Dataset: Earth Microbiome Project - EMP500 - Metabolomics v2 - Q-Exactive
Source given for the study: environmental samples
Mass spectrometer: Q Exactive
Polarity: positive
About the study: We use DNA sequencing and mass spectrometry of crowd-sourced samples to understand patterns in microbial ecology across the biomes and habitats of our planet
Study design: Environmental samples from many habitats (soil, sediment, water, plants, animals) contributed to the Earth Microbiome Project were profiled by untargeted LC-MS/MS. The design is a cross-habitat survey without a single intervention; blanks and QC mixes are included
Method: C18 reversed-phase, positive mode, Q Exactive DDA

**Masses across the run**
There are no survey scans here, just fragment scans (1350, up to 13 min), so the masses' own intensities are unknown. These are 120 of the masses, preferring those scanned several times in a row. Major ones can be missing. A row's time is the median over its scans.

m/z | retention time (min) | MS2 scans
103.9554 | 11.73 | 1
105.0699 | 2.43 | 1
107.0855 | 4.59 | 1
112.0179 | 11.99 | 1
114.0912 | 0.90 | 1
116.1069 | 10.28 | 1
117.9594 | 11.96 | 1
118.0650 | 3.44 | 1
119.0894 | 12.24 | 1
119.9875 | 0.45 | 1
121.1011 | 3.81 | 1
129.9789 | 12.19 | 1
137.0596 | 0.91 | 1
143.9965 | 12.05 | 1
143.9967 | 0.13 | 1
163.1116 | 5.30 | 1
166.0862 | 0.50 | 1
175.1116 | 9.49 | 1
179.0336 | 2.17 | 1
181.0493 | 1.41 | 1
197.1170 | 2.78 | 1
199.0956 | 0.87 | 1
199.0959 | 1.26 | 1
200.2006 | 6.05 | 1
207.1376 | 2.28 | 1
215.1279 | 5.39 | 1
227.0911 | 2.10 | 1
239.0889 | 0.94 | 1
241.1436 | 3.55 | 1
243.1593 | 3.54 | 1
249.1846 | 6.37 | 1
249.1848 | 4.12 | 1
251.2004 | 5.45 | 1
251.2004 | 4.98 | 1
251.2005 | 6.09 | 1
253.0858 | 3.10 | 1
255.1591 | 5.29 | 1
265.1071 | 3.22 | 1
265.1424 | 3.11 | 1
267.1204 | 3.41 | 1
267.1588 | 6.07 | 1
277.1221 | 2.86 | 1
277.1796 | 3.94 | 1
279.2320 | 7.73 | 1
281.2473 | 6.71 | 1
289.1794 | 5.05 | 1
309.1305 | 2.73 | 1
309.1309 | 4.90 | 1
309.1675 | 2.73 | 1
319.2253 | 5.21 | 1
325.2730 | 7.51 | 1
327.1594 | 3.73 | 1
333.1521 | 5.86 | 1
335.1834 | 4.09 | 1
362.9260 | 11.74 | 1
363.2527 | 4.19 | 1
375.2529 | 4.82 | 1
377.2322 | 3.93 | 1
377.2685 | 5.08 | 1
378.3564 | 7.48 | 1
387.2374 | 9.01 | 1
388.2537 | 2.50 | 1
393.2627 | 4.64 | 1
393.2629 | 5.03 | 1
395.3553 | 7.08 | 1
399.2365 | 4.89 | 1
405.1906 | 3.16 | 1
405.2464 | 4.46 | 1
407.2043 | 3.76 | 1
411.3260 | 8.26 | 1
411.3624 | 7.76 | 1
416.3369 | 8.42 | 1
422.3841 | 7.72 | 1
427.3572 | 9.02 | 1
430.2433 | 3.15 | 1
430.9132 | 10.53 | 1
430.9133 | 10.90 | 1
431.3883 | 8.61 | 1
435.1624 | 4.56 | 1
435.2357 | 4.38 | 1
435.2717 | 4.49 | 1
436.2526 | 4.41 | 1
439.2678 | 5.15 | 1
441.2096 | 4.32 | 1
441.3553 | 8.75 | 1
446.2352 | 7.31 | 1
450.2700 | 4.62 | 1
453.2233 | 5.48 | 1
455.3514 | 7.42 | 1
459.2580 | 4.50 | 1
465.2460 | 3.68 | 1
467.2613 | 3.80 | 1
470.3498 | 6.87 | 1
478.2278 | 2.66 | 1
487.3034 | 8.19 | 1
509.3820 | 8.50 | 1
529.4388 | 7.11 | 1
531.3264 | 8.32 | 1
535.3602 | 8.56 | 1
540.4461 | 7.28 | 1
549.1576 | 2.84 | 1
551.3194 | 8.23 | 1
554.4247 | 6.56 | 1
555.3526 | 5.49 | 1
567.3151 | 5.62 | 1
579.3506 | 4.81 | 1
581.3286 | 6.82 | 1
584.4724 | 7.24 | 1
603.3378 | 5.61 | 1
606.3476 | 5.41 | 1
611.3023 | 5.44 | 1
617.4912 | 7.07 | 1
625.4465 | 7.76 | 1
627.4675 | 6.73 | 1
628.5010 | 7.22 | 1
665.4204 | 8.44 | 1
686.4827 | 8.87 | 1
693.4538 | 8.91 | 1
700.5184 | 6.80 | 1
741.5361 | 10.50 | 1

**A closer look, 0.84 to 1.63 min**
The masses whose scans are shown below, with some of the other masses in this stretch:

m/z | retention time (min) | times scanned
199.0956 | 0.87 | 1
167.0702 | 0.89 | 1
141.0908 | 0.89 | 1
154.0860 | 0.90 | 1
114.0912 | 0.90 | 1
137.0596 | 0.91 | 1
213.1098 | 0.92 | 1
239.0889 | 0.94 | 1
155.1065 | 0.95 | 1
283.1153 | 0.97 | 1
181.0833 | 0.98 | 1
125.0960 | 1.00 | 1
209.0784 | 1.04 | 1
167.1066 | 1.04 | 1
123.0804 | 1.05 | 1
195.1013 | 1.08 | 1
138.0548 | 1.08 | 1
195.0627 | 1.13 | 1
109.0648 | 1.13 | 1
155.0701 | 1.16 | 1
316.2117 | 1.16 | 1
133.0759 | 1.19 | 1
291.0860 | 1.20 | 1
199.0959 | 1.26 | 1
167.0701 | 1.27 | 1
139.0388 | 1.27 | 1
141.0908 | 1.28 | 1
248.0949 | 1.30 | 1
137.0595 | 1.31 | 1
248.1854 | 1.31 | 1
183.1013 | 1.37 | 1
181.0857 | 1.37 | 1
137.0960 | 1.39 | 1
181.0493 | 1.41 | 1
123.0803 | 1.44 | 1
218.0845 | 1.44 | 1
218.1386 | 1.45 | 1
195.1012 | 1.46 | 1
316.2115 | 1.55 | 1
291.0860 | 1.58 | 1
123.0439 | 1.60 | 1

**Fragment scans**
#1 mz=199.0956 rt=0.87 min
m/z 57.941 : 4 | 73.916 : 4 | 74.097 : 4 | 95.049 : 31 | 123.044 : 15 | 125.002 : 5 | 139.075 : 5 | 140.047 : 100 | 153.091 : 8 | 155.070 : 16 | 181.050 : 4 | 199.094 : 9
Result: Low-mass fragments fit 155.070 C8H11O3+, 123.044 C7H7O2+, 95.049 C6H7O+. Formula: undetermined. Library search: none.

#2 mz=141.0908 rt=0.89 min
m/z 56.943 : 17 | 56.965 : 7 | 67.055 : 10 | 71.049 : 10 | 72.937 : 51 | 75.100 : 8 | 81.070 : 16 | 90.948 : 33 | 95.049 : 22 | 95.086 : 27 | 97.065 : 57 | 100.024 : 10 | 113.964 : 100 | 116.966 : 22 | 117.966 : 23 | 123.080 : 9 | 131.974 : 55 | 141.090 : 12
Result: Ion formula C8H13O2+; adduct and structure open. Much of the strong signal is not assigned to this ion.

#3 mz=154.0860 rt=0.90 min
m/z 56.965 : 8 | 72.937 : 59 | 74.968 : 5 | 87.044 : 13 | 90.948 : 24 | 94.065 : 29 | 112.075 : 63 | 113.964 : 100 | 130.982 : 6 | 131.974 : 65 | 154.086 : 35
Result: Ion formula C8H12NO2+; adduct and structure open. Much of the strong signal is not assigned to this ion.

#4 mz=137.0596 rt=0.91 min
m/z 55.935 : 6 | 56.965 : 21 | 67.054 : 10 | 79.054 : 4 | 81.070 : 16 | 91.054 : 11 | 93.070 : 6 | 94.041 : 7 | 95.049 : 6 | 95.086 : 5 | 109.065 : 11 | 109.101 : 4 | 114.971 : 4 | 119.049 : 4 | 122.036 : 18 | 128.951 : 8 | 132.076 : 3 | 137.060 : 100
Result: Ion formula C8H9O2+; adduct and structure open.
Peak formulas, by exact mass: 67.054 = C5H7+; 79.054 = C6H7+; 81.070 = C6H9+; 91.054 = C7H7+; 93.070 = C7H9+; 94.041 = C6H6O+•; 95.049 = C6H7O+; 109.065 = C7H9O+; 119.049 = C8H7O+; 122.036 = C7H6O2+•; 137.060 = C8H9O2+ precursor

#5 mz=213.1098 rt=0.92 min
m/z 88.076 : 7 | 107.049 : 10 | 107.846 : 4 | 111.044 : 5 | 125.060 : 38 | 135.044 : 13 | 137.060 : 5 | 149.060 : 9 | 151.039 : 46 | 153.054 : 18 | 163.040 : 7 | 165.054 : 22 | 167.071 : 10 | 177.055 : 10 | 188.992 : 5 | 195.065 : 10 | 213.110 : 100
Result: Low-mass fragments fit 167.071 C9H11O3+, 153.054 C8H9O3+, 107.049 C7H7O+, 88.076 C4H10NO+. Formula: undetermined. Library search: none.

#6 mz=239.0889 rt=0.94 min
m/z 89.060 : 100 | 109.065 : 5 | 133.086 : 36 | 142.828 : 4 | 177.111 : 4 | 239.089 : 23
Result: Best ion formula, uncertain: C10H16NaO5+. This spectrum alone may not be enough to confirm it.
Peak formulas, by exact mass: 89.060 = C4H9O2+; 109.065 = C7H9O+; 133.086 = C6H13O3+; 239.089 = C10H16NaO5+ precursor

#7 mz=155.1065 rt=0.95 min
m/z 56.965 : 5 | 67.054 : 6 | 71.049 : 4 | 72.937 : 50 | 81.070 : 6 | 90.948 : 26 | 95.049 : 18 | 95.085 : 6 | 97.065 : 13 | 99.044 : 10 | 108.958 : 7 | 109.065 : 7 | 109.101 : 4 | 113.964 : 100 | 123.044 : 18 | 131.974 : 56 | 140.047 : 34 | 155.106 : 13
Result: C9H15O2+; most likely C9H14O2 as [M+H]+. No structure assigned. Much of the strong signal is not assigned to this ion.

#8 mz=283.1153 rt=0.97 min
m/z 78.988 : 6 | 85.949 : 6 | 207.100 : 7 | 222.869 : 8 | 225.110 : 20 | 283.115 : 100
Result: Ion formula C12H20NaO6+; adduct and structure open.

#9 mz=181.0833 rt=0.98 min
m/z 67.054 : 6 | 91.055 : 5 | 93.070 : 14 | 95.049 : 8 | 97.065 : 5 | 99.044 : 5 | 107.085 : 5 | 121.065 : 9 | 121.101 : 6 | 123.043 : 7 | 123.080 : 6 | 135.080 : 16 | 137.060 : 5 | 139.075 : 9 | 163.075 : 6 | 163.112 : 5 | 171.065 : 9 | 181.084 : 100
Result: Best ion formula, uncertain: C8H14NaO3+. A better scan would help confirm this.
Peak formulas, by exact mass: 67.054 = C5H7+; 91.055 = C7H7+; 93.070 = C7H9+; 95.049 = C6H7O+; 97.065 = C6H9O+; 99.044 = C5H7O2+; 107.085 = C8H11+; 121.065 = C8H9O+; 123.080 = C8H11O+; 139.075 = C8H11O2+; 181.084 = C8H14NaO3+ precursor

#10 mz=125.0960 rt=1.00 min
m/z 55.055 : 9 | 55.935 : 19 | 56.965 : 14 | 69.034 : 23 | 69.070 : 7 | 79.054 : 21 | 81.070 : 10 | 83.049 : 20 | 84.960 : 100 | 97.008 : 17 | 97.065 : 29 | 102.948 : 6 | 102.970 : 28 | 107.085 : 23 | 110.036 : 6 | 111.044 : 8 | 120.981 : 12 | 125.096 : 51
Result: C8H13O+; most likely C8H12O as [M+H]+. No structure assigned.

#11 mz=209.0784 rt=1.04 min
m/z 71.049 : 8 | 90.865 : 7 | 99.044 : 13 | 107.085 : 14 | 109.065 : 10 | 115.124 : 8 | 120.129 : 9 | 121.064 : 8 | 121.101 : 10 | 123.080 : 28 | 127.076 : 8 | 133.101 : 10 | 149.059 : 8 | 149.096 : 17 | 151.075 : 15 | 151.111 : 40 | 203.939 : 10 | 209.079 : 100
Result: Best ion formula, uncertain: C9H14NaO4+.
Peak formulas, by exact mass: 71.049 = C4H7O+; 99.044 = C5H7O2+; 107.085 = C8H11+; 109.065 = C7H9O+; 121.064 = C8H9O+; 123.080 = C8H11O+; 127.076 = C7H11O2+; 149.059 = C9H9O2+; 151.075 = C9H11O2+; 209.079 = C9H14NaO4+ precursor

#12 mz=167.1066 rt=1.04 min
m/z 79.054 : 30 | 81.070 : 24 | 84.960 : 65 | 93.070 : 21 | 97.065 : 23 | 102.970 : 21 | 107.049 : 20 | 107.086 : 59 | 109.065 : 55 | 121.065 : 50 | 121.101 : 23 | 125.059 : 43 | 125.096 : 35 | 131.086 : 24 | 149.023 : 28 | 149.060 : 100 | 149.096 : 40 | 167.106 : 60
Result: C10H15O2+; most likely C10H14O2 as [M+H]+. No structure assigned.
Peak formulas, by exact mass: 79.054 = C6H7+; 81.070 = C6H9+; 93.070 = C7H9+; 97.065 = C6H9O+; 107.049 = C7H7O+; 107.086 = C8H11+; 109.065 = C7H9O+; 121.065 = C8H9O+; 125.059 = C7H9O2+; 125.096 = C8H13O+; 131.086 = C10H11+; 149.096 = C10H13O+; 167.106 = C10H15O2+ precursor

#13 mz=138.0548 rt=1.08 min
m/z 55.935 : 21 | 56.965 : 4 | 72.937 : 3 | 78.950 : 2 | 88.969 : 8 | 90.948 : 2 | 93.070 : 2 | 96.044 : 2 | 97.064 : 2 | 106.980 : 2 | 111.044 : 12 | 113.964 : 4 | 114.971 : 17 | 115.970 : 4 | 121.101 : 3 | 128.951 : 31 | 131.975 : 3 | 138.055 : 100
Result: Ion formula C7H8NO2+; adduct and structure open. A better scan would help confirm this.

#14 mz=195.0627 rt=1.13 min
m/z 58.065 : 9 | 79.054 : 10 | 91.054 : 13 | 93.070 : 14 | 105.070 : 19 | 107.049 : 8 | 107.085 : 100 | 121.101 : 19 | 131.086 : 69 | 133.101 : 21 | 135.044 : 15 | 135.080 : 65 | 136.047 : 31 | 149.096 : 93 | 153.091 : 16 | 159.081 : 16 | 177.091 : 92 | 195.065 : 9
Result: Best ion formula, uncertain: C8H12NaO4+.

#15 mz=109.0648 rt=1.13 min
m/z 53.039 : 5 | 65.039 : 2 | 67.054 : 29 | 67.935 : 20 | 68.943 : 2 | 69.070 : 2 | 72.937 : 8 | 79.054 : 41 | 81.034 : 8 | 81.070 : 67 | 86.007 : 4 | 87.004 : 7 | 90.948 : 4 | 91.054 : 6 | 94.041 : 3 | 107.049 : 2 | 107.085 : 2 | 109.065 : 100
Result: Ion formula C7H9O+; adduct and structure open.
Peak formulas, by exact mass: 53.039 = C4H5+; 67.054 = C5H7+; 79.054 = C6H7+; 81.034 = C5H5O+; 81.070 = C6H9+; 91.054 = C7H7+; 109.065 = C7H9O+ precursor
Chance of each structure for C7H8O [M+H]+: Benzyl alcohol, OCc1ccccc1: 7%; 2-propenylfuran, CC=Cc1ccco1: 4%; something else: 89%

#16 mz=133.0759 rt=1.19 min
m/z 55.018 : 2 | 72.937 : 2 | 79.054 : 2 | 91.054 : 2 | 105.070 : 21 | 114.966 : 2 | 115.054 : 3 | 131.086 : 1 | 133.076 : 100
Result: C8H9N2+; most likely C8H8N2 as [M+H]+. No structure assigned.

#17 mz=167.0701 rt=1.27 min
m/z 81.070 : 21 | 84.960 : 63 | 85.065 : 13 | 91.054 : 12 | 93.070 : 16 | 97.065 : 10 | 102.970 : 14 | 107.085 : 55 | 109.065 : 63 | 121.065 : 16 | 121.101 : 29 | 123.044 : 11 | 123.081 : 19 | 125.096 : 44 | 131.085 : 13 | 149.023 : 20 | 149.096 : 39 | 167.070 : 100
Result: Ion formula C9H11O3+; adduct and structure open. A better scan would help confirm this.

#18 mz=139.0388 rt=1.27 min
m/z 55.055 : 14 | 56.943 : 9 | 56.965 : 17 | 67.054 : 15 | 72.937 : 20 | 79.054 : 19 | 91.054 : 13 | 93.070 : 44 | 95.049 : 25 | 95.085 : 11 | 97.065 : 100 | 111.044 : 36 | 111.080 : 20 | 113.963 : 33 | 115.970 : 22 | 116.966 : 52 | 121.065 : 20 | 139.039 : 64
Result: Best ion formula, uncertain: C7H7O3+. Much of the strong signal is not assigned to this ion.

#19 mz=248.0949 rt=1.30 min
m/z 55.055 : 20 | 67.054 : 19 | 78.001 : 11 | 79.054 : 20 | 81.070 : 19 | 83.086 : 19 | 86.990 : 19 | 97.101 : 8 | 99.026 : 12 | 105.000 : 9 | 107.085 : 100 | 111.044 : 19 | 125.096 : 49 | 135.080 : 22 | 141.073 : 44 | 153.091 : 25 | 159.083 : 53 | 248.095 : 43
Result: C10H18NO4S+; most likely C10H17NO4S as [M+H]+. No structure assigned.
Peak formulas, by exact mass: 55.055 = C4H7+; 67.054 = C5H7+; 78.001 = CH4NOS+; 79.054 = C6H7+; 81.070 = C6H9+; 83.086 = C6H11+; 86.990 = C3H3OS+; 97.101 = C7H13+; 99.026 = C5H7S+; 105.000 = C3H5O2S+; 107.085 = C8H11+; 111.044 = C6H7O2+; 125.096 = C8H13O+; 135.080 = C9H11O+; 141.073 = C8H13S+; 153.091 = C9H13O2+; 159.083 = C8H15OS+; 248.095 = C10H18NO4S+ precursor

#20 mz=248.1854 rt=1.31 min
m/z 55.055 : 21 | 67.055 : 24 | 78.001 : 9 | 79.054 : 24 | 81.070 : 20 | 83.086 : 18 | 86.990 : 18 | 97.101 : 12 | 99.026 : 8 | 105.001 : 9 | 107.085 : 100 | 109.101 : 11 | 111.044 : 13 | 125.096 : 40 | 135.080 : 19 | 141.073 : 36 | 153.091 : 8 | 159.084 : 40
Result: Best ion formula, uncertain: C12H26NO4+.
Peak formulas, by exact mass: 55.055 = C4H7+; 67.055 = C5H7+; 79.054 = C6H7+; 81.070 = C6H9+; 83.086 = C6H11+; 97.101 = C7H13+; 107.085 = C8H11+; 109.101 = C8H13+; 111.044 = C6H7O2+; 125.096 = C8H13O+; 135.080 = C9H11O+; 153.091 = C9H13O2+

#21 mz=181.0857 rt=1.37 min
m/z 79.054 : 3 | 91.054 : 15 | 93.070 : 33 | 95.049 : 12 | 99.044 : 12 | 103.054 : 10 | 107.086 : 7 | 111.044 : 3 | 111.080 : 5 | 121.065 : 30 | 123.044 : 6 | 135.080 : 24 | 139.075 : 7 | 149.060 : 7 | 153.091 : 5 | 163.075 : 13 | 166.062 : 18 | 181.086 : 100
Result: Ion formula C10H13O3+; adduct and structure open.
Peak formulas, by exact mass: 79.054 = C6H7+; 91.054 = C7H7+; 93.070 = C7H9+; 95.049 = C6H7O+; 99.044 = C5H7O2+; 103.054 = C8H7+; 107.086 = C8H11+; 111.044 = C6H7O2+; 111.080 = C7H11O+; 121.065 = C8H9O+; 123.044 = C7H7O2+; 135.080 = C9H11O+; 139.075 = C8H11O2+; 149.060 = C9H9O2+; 153.091 = C9H13O2+; 163.075 = C10H11O2+; 166.062 = C9H10O3+•; 181.086 = C10H13O3+ precursor

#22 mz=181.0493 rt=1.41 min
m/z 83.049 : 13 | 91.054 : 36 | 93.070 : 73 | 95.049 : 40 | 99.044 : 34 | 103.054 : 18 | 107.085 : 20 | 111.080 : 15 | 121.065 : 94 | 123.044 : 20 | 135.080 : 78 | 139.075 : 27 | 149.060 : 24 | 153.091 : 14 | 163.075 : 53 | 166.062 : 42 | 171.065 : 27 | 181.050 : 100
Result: [M+H-H2O]+ of C9H10O5; probably Syringic acid, COc1cc(C(=O)O)cc(OC)c1O or a near isomer.
Peak formulas, by exact mass: 83.049 = C5H7O+; 91.054 = C7H7+; 93.070 = C7H9+; 95.049 = C6H7O+; 99.044 = C5H7O2+; 103.054 = C8H7+; 123.044 = C7H7O2+; 181.050 = C9H9O4+ precursor
Chance of each structure for C9H10O5 [M+H-H2O]+: Syringic acid, COc1cc(C(=O)O)cc(OC)c1O: 49%; 3-Hydroxy-4,5-dimethoxybenzoic acid, COc1cc(C(=O)O)cc(O)c1OC: 4%; something else: 47%

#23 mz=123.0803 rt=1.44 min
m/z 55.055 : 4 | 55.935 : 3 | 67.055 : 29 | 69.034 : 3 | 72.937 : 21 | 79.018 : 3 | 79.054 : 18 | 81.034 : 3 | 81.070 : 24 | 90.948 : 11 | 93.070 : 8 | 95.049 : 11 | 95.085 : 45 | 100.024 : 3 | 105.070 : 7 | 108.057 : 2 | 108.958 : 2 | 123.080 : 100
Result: Ion formula C8H11O+; adduct and structure open.
Peak formulas, by exact mass: 55.055 = C4H7+; 67.055 = C5H7+; 69.034 = C4H5O+; 79.018 = C5H3O+; 79.054 = C6H7+; 81.034 = C5H5O+; 81.070 = C6H9+; 93.070 = C7H9+; 95.049 = C6H7O+; 95.085 = C7H11+; 105.070 = C8H9+; 123.080 = C8H11O+ precursor

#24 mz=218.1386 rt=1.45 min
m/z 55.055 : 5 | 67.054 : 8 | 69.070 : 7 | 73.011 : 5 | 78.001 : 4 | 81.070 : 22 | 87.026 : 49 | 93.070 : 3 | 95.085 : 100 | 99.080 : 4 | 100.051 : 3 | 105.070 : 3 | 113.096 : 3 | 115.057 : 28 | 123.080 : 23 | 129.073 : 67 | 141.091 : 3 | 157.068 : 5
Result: Best ion formula, uncertain: C10H20NO4+.
Peak formulas, by exact mass: 55.055 = C4H7+; 67.054 = C5H7+; 69.070 = C5H9+; 81.070 = C6H9+; 95.085 = C7H11+; 123.080 = C8H11O+

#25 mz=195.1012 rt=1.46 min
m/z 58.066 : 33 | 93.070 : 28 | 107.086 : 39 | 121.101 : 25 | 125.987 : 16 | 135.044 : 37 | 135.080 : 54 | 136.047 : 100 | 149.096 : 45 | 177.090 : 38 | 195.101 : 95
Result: C11H15O3+; most likely C11H14O3 as [M+H]+. No structure assigned.
Peak formulas, by exact mass: 93.070 = C7H9+; 107.086 = C8H11+; 135.044 = C8H7O2+; 135.080 = C9H11O+; 149.096 = C10H13O+; 177.090 = C11H13O2+; 195.101 = C11H15O3+ precursor
Chance of each structure for C11H14O3 [M+H]+: Galiellalactone, CC1C=C2C(=O)OC3CCC(C1)C23O: 18%; Dehydrololiolide, (R)-, CC1(C)CC(=O)CC2(C)OC(=O)C=C12: 6%; 4a,5-dimethyl-4,5,6,7-tetrahydroisochromene-1,3-dione, CC1CCC=C2C(=O)OC(=O)CC21C: 4%; 8-methyl-2-oxatricyclo[6.3.0.01,5]undecane-3,9-dione, CC12CCC3CC(=O)OC31CCC2=O: 3%; something else: 69%

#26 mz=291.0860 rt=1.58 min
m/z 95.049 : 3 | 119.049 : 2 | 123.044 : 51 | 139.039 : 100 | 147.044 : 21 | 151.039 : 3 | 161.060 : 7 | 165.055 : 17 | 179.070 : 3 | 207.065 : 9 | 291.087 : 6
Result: Neutral formula C15H14O6 ([M+H]+); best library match epicatechin, SMILES Oc1cc(O)c2c(c1)OC(c1ccc(O)c(O)c1)C(O)C2. The isomer 3`,4,4`,5,7-Pentahydroxyflavan (Oc1cc(O)c2c(c1)OC(c1ccc(O)c(O)c1)CC2O) fits about as well. Class: Flavonoids.
Peak formulas, by exact mass: 95.049 = C6H7O+; 119.049 = C8H7O+; 123.044 = C7H7O2+; 139.039 = C7H7O3+; 147.044 = C9H7O2+; 151.039 = C8H7O3+; 161.060 = C10H9O2+; 165.055 = C9H9O3+; 179.070 = C10H11O3+; 207.065 = C11H11O4+; 291.087 = C15H15O6+ precursor

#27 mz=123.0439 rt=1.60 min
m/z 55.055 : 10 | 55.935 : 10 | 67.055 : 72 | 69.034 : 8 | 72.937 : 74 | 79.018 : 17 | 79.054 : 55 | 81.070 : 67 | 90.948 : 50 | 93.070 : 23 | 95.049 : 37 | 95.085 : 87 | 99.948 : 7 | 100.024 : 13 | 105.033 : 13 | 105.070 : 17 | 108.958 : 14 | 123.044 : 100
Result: C7H7O2+; most likely C7H6O2 as [M+H]+. No structure assigned.

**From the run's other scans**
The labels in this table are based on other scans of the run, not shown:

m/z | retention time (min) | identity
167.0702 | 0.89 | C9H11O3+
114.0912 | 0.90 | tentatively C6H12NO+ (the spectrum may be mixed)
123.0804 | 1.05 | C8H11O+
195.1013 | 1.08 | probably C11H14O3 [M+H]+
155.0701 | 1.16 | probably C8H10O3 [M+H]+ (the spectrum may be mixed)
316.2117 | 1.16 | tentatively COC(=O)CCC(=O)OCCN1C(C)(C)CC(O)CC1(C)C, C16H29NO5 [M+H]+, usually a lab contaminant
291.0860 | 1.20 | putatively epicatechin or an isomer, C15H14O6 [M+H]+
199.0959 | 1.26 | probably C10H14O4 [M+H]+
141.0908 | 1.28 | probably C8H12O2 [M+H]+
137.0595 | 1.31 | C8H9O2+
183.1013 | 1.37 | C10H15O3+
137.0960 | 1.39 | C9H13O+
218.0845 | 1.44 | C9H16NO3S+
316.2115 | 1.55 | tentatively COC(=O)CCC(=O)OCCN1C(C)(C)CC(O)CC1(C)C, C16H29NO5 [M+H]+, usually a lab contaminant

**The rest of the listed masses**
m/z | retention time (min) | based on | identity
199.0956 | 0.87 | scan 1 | unknown
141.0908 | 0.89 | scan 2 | probably C8H13O2+ (the spectrum may be mixed)
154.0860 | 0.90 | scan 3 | probably C8H12NO2+ (the spectrum may be mixed)
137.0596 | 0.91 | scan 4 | C8H9O2+
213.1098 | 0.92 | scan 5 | unknown
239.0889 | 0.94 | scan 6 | tentatively C10H16NaO5+
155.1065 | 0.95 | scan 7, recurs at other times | probably C9H14O2 [M+H]+ (the spectrum may be mixed) (perhaps background, or a peak's tail)
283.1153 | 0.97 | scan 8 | probably C12H20NaO6+
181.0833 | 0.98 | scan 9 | tentatively C8H14NaO3+
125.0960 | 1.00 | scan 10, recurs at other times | probably C8H12O [M+H]+ (perhaps background, or a peak's tail)
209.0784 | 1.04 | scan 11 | tentatively C9H14NaO4+
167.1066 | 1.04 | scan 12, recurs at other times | probably C10H14O2 [M+H]+ (perhaps background, or a peak's tail)
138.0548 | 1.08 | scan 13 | probably C7H8NO2+
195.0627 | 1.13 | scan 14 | tentatively C8H12NaO4+
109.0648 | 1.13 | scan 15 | C7H9O+
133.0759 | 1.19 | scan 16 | probably C8H8N2 [M+H]+
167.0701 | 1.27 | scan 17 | probably C9H11O3+
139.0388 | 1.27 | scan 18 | tentatively C7H7O3+ (the spectrum may be mixed)
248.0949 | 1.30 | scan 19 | probably C10H17NO4S [M+H]+
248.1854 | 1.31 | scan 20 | tentatively C12H26NO4+
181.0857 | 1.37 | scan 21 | C10H13O3+
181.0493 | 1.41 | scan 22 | likely Syringic acid or an isomer, C9H10O5 [M+H-H2O]+
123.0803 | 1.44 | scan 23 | C8H11O+
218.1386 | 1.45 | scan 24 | tentatively C10H20NO4+
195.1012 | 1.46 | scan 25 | probably C11H14O3 [M+H]+
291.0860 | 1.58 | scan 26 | putatively epicatechin or an isomer, C15H14O6 [M+H]+
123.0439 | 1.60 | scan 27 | probably C7H6O2 [M+H]+